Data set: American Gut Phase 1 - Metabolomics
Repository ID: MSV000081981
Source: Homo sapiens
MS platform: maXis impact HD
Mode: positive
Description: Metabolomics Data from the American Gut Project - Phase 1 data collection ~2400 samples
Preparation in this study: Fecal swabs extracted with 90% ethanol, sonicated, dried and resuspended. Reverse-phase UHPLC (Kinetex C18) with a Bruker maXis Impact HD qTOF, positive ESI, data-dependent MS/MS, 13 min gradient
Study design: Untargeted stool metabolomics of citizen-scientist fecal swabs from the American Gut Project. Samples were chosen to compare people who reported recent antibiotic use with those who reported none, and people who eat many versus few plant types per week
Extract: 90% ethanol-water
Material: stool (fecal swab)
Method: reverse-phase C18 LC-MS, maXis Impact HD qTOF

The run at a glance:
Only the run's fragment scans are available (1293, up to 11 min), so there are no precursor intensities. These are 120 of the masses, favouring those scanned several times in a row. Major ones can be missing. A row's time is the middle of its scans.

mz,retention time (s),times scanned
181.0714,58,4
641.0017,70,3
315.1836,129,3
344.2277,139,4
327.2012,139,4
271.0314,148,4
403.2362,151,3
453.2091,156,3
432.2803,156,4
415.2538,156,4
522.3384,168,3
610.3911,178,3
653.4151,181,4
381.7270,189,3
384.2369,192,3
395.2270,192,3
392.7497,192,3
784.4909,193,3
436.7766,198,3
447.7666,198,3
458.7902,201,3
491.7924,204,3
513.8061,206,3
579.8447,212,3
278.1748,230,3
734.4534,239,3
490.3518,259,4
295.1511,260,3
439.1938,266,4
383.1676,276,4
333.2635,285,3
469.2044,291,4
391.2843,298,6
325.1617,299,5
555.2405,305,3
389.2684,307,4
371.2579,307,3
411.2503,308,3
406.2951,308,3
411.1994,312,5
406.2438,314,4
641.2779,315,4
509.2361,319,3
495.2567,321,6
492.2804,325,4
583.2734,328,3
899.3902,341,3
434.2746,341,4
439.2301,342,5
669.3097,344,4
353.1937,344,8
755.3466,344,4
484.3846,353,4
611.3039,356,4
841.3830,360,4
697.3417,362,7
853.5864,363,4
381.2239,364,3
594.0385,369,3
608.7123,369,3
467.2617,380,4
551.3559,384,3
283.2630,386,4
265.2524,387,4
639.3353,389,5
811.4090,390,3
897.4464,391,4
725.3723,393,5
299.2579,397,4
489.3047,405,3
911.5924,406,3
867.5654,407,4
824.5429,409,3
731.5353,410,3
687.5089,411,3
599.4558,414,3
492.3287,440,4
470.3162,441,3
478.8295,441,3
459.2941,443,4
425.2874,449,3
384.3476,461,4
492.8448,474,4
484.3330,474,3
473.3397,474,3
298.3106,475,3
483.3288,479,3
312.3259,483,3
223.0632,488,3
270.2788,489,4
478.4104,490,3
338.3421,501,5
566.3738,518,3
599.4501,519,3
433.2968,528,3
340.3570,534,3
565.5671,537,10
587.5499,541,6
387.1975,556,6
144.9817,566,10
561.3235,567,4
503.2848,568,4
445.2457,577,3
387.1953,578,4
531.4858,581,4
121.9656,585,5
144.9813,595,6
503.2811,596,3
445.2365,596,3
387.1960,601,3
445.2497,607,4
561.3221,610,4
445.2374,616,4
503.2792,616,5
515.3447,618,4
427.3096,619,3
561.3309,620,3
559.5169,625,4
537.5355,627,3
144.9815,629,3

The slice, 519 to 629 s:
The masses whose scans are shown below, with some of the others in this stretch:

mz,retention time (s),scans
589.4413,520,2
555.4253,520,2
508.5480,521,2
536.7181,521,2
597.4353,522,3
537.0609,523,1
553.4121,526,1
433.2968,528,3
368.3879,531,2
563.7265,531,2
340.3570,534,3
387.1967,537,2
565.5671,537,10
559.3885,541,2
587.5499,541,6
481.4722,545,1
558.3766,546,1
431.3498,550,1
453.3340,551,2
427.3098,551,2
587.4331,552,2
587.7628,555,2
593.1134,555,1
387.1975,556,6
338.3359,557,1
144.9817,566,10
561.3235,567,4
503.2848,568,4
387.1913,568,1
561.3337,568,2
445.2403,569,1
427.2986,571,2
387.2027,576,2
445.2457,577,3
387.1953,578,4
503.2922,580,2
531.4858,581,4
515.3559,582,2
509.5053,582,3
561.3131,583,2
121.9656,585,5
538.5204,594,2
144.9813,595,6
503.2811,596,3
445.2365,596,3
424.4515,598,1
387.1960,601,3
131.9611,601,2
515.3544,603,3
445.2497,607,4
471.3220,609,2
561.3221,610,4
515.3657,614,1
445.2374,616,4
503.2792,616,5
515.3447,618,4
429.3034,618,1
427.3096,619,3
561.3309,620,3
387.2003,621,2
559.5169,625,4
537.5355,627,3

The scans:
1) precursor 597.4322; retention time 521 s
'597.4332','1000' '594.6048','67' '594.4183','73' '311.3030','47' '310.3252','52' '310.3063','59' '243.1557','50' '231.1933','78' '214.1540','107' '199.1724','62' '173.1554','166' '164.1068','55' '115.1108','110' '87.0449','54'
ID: Best ion formula, uncertain: C32H62NaO8+. Another ion of the same compound would help confirm this.

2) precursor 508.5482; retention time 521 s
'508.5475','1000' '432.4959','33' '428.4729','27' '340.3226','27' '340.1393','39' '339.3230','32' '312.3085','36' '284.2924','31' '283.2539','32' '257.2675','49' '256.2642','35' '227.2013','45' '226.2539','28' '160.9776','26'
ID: Best ion formula, uncertain: C34H70NO+. A better scan would help confirm this.

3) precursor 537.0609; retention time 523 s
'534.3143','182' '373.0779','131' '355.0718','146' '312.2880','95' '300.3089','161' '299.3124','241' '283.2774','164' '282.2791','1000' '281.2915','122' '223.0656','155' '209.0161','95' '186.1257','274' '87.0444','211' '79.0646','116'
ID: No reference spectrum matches. No confident formula. Low-mass fragments fit 87.0444 C4H7O2+.

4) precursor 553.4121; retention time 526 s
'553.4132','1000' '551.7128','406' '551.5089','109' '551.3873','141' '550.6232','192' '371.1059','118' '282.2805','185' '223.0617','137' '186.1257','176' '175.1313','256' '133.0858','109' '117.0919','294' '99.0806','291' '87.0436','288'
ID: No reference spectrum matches. No confident formula. Low-mass fragments fit 99.0806 C6H11O+, 87.0436 C4H7O2+.

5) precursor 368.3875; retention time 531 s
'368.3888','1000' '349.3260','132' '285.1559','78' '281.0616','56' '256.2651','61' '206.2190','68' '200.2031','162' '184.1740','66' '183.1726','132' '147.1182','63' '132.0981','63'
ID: Best ion formula, uncertain: C24H50NO+. A better scan would help confirm this.

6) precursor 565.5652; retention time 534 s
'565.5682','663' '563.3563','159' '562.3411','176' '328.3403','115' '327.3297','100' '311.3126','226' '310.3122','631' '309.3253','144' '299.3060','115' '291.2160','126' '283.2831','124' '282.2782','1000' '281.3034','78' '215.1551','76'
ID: Composition C36H73N2O2+; not identified further. A better scan would help confirm this.

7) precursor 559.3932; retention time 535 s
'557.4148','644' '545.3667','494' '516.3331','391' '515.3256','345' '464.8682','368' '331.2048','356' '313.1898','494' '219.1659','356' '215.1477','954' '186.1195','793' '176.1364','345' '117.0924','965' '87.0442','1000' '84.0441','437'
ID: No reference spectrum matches. No confident formula. Low-mass fragments fit 87.0442 C4H7O2+, 84.0441 C4H6NO+. Possible markers: 84.0441 (glutamate or glutamine fragment).

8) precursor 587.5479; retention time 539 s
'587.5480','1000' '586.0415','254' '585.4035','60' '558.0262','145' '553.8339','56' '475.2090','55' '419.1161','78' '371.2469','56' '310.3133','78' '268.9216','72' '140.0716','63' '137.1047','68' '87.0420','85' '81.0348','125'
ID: Composition C36H72N2NaO2+; not identified further. Another ion of the same compound would help confirm this.

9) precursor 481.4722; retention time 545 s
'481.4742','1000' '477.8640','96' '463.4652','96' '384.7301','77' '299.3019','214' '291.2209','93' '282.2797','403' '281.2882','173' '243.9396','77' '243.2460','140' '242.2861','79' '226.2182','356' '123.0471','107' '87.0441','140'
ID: Best ion formula, uncertain: C30H61N2O2+. A better scan would help confirm this.

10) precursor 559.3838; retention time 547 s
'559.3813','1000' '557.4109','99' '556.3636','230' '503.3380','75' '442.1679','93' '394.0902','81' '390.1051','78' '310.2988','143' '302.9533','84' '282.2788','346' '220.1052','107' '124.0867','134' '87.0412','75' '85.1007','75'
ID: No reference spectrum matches. No confident formula. Low-mass fragments fit 85.1007 C6H13+.

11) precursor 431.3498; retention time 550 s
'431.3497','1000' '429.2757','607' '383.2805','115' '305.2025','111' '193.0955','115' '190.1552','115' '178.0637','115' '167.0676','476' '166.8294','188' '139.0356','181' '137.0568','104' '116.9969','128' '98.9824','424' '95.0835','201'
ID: Best ion formula, uncertain: C28H47O3+. A better scan would help confirm this. Some main peaks are unassigned, so the spectrum may be mixed.

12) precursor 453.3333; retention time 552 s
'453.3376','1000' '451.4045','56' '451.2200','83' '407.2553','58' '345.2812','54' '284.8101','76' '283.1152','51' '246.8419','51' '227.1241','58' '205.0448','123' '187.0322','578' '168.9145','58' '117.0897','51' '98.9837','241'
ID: Best ion formula, uncertain: C30H45O3+. A better scan would help confirm this.

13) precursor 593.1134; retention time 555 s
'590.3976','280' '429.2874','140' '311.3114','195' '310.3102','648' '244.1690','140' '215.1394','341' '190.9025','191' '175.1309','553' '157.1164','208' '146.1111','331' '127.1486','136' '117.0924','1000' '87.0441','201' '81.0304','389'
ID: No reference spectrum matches. No confident formula. Low-mass fragments fit 127.1486 C9H19+, 87.0441 C4H7O2+.

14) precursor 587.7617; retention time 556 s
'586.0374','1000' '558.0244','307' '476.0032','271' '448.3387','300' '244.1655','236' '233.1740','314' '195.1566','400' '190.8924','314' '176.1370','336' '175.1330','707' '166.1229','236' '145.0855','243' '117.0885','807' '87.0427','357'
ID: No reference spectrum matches. No confident formula. Low-mass fragments fit 166.1229 C10H16NO+.

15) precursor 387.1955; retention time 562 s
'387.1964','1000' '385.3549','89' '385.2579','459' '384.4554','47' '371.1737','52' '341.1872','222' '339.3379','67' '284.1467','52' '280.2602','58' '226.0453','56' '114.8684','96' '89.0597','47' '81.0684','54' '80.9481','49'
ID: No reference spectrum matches. No confident formula. Low-mass fragments fit 89.0597 C4H9O2+.

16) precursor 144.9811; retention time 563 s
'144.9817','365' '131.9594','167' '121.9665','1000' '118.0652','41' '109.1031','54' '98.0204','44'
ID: Likely inorganic or metal-containing ion. Estimated probability 0.80.

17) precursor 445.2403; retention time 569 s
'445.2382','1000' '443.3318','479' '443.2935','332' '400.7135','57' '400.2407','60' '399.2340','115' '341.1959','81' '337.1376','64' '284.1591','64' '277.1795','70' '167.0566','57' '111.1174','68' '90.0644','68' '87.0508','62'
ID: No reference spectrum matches. No confident formula. Neutral losses: CH2O2 to 399.2340. Low-mass fragments fit 111.1174 C8H15+.

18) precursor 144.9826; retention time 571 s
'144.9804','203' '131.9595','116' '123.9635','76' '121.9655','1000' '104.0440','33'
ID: Likely inorganic or metal-containing ion. Estimated probability 0.80.

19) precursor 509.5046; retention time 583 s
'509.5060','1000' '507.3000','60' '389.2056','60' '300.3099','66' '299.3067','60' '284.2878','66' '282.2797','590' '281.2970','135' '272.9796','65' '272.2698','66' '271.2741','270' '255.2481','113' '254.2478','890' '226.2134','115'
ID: Best ion formula, uncertain: C32H65N2O2+. Estimated probability 0.58.
Annotated peaks: 254.2478 C16H32NO+ | 271.2741 C16H35N2O+ | 282.2797 C18H36NO+ | 299.3067 C18H39N2O+ | 509.5060 C32H65N2O2+ (precursor)

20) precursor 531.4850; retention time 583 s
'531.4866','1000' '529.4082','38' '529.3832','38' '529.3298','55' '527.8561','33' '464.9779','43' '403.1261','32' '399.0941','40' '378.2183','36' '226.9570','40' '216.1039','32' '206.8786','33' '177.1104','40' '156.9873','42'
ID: Best ion formula, uncertain: C32H64N2NaO2+. Another ion of the same compound would help confirm this.

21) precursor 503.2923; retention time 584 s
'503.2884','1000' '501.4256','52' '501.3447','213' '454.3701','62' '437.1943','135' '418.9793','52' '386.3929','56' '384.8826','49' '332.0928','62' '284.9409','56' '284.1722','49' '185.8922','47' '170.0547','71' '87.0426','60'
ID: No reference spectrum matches. No confident formula. Low-mass fragments fit 170.0547 C6H8N3O3+.

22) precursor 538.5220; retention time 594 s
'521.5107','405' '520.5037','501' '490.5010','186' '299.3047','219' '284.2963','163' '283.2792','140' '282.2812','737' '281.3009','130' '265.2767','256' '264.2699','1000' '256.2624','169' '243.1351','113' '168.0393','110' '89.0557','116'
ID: Best ion formula, uncertain: C34H68NO3+.

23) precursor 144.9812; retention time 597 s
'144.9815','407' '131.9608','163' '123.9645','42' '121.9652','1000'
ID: Likely inorganic or metal-containing ion. Estimated probability 0.80.

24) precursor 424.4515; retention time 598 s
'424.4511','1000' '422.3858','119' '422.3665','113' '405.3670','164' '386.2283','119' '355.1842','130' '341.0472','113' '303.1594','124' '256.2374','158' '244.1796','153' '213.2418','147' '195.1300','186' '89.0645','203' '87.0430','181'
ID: Best ion formula, uncertain: C28H58NO+. A better scan would help confirm this. Some main peaks are unassigned, so the spectrum may be mixed.

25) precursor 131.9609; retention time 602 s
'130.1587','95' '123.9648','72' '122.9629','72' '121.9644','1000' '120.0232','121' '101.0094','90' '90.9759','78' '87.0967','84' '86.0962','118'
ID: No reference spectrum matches. No confident formula.

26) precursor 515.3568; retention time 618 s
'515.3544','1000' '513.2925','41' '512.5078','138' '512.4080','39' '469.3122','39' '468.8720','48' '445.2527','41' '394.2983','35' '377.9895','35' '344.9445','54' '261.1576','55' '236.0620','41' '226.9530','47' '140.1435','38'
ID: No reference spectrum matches. No confident formula. Neutral losses: C2H6O to 469.3122. Low-mass fragments fit 140.1435 C9H18N+.

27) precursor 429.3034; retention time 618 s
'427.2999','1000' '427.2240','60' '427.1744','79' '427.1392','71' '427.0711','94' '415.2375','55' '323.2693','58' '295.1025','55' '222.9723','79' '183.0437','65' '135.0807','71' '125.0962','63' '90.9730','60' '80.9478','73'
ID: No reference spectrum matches. No confident formula. Low-mass fragments fit 135.0807 C9H11O+, 125.0962 C8H13O+.

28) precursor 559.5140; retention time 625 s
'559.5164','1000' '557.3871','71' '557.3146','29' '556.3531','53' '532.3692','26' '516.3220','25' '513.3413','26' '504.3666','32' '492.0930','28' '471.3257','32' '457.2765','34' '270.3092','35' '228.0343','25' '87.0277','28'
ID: Best ion formula, uncertain: C34H68N2NaO2+. Another ion of the same compound would help confirm this.

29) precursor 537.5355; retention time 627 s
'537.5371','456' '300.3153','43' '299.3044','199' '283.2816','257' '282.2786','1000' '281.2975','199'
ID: [M+H]+ of C34H68N2O2; a weak lead is N-[2-(hexadecanoylamino)ethyl]hexadecanamide, CCCCCCCCCCCCCCCC(=O)NCCNC(=O)CCCCCCCCCCCCCCC or something close to it. A better scan would help confirm this. Estimated probability 0.63.
Annotated peaks: 282.2786 C18H36NO+ | 299.3044 C18H39N2O+ | 537.5371 C34H69N2O2+ (precursor)

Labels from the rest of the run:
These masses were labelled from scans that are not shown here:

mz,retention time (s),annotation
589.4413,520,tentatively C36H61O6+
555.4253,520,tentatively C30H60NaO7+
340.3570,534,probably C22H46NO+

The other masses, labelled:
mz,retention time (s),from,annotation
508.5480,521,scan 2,tentatively C34H70NO+
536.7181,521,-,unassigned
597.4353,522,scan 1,tentatively C32H62NaO8+
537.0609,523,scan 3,unassigned
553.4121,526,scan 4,unassigned
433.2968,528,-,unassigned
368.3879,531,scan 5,tentatively C24H50NO+
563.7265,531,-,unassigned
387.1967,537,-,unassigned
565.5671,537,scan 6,probably C36H73N2O2+
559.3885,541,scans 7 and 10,unassigned
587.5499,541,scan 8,probably C36H72N2NaO2+
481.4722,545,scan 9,tentatively C30H61N2O2+
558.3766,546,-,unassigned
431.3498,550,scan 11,tentatively C28H47O3+ (the spectrum may be mixed)
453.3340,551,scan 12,tentatively C30H45O3+
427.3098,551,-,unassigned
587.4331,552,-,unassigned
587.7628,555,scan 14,unassigned
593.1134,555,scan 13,unassigned
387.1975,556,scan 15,unassigned
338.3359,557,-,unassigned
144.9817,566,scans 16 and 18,probably an inorganic or metal-containing ion
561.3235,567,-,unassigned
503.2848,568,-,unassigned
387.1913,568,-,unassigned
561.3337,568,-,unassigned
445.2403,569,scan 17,unassigned
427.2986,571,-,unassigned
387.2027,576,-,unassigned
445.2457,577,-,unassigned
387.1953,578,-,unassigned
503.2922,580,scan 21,unassigned
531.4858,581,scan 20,tentatively C32H64N2NaO2+
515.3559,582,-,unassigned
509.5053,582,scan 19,tentatively C32H65N2O2+
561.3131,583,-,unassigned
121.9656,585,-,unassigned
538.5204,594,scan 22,tentatively C34H68NO3+
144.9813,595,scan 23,probably an inorganic or metal-containing ion
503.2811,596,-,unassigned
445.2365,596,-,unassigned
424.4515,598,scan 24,tentatively C28H58NO+ (the spectrum may be mixed)
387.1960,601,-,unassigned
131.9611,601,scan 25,unassigned
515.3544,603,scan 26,unassigned
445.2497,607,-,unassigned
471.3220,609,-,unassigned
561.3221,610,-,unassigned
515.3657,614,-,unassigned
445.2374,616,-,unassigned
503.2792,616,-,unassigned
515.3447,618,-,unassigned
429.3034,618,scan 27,unassigned
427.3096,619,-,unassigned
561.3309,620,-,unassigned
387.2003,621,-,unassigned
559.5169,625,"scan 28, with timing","probably [M+Na]+ of the molecule that gives 537.5355 (tentatively N-[2-(hexadecanoylamino)ethyl]hexadecanamide or an isomer), usually a lab contaminant"
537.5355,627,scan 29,"tentatively N-[2-(hexadecanoylamino)ethyl]hexadecanamide or an isomer, C34H68N2O2 [M+H]+, usually a lab contaminant"

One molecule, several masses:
- At 627 s, 2 masses probably come from one molecule, tentatively N-[2-(hexadecanoylamino)ethyl]hexadecanamide or an isomer (C34H68N2O2), usually a lab contaminant: 537.5355 [M+H]+ and 559.5169 [M+Na]+.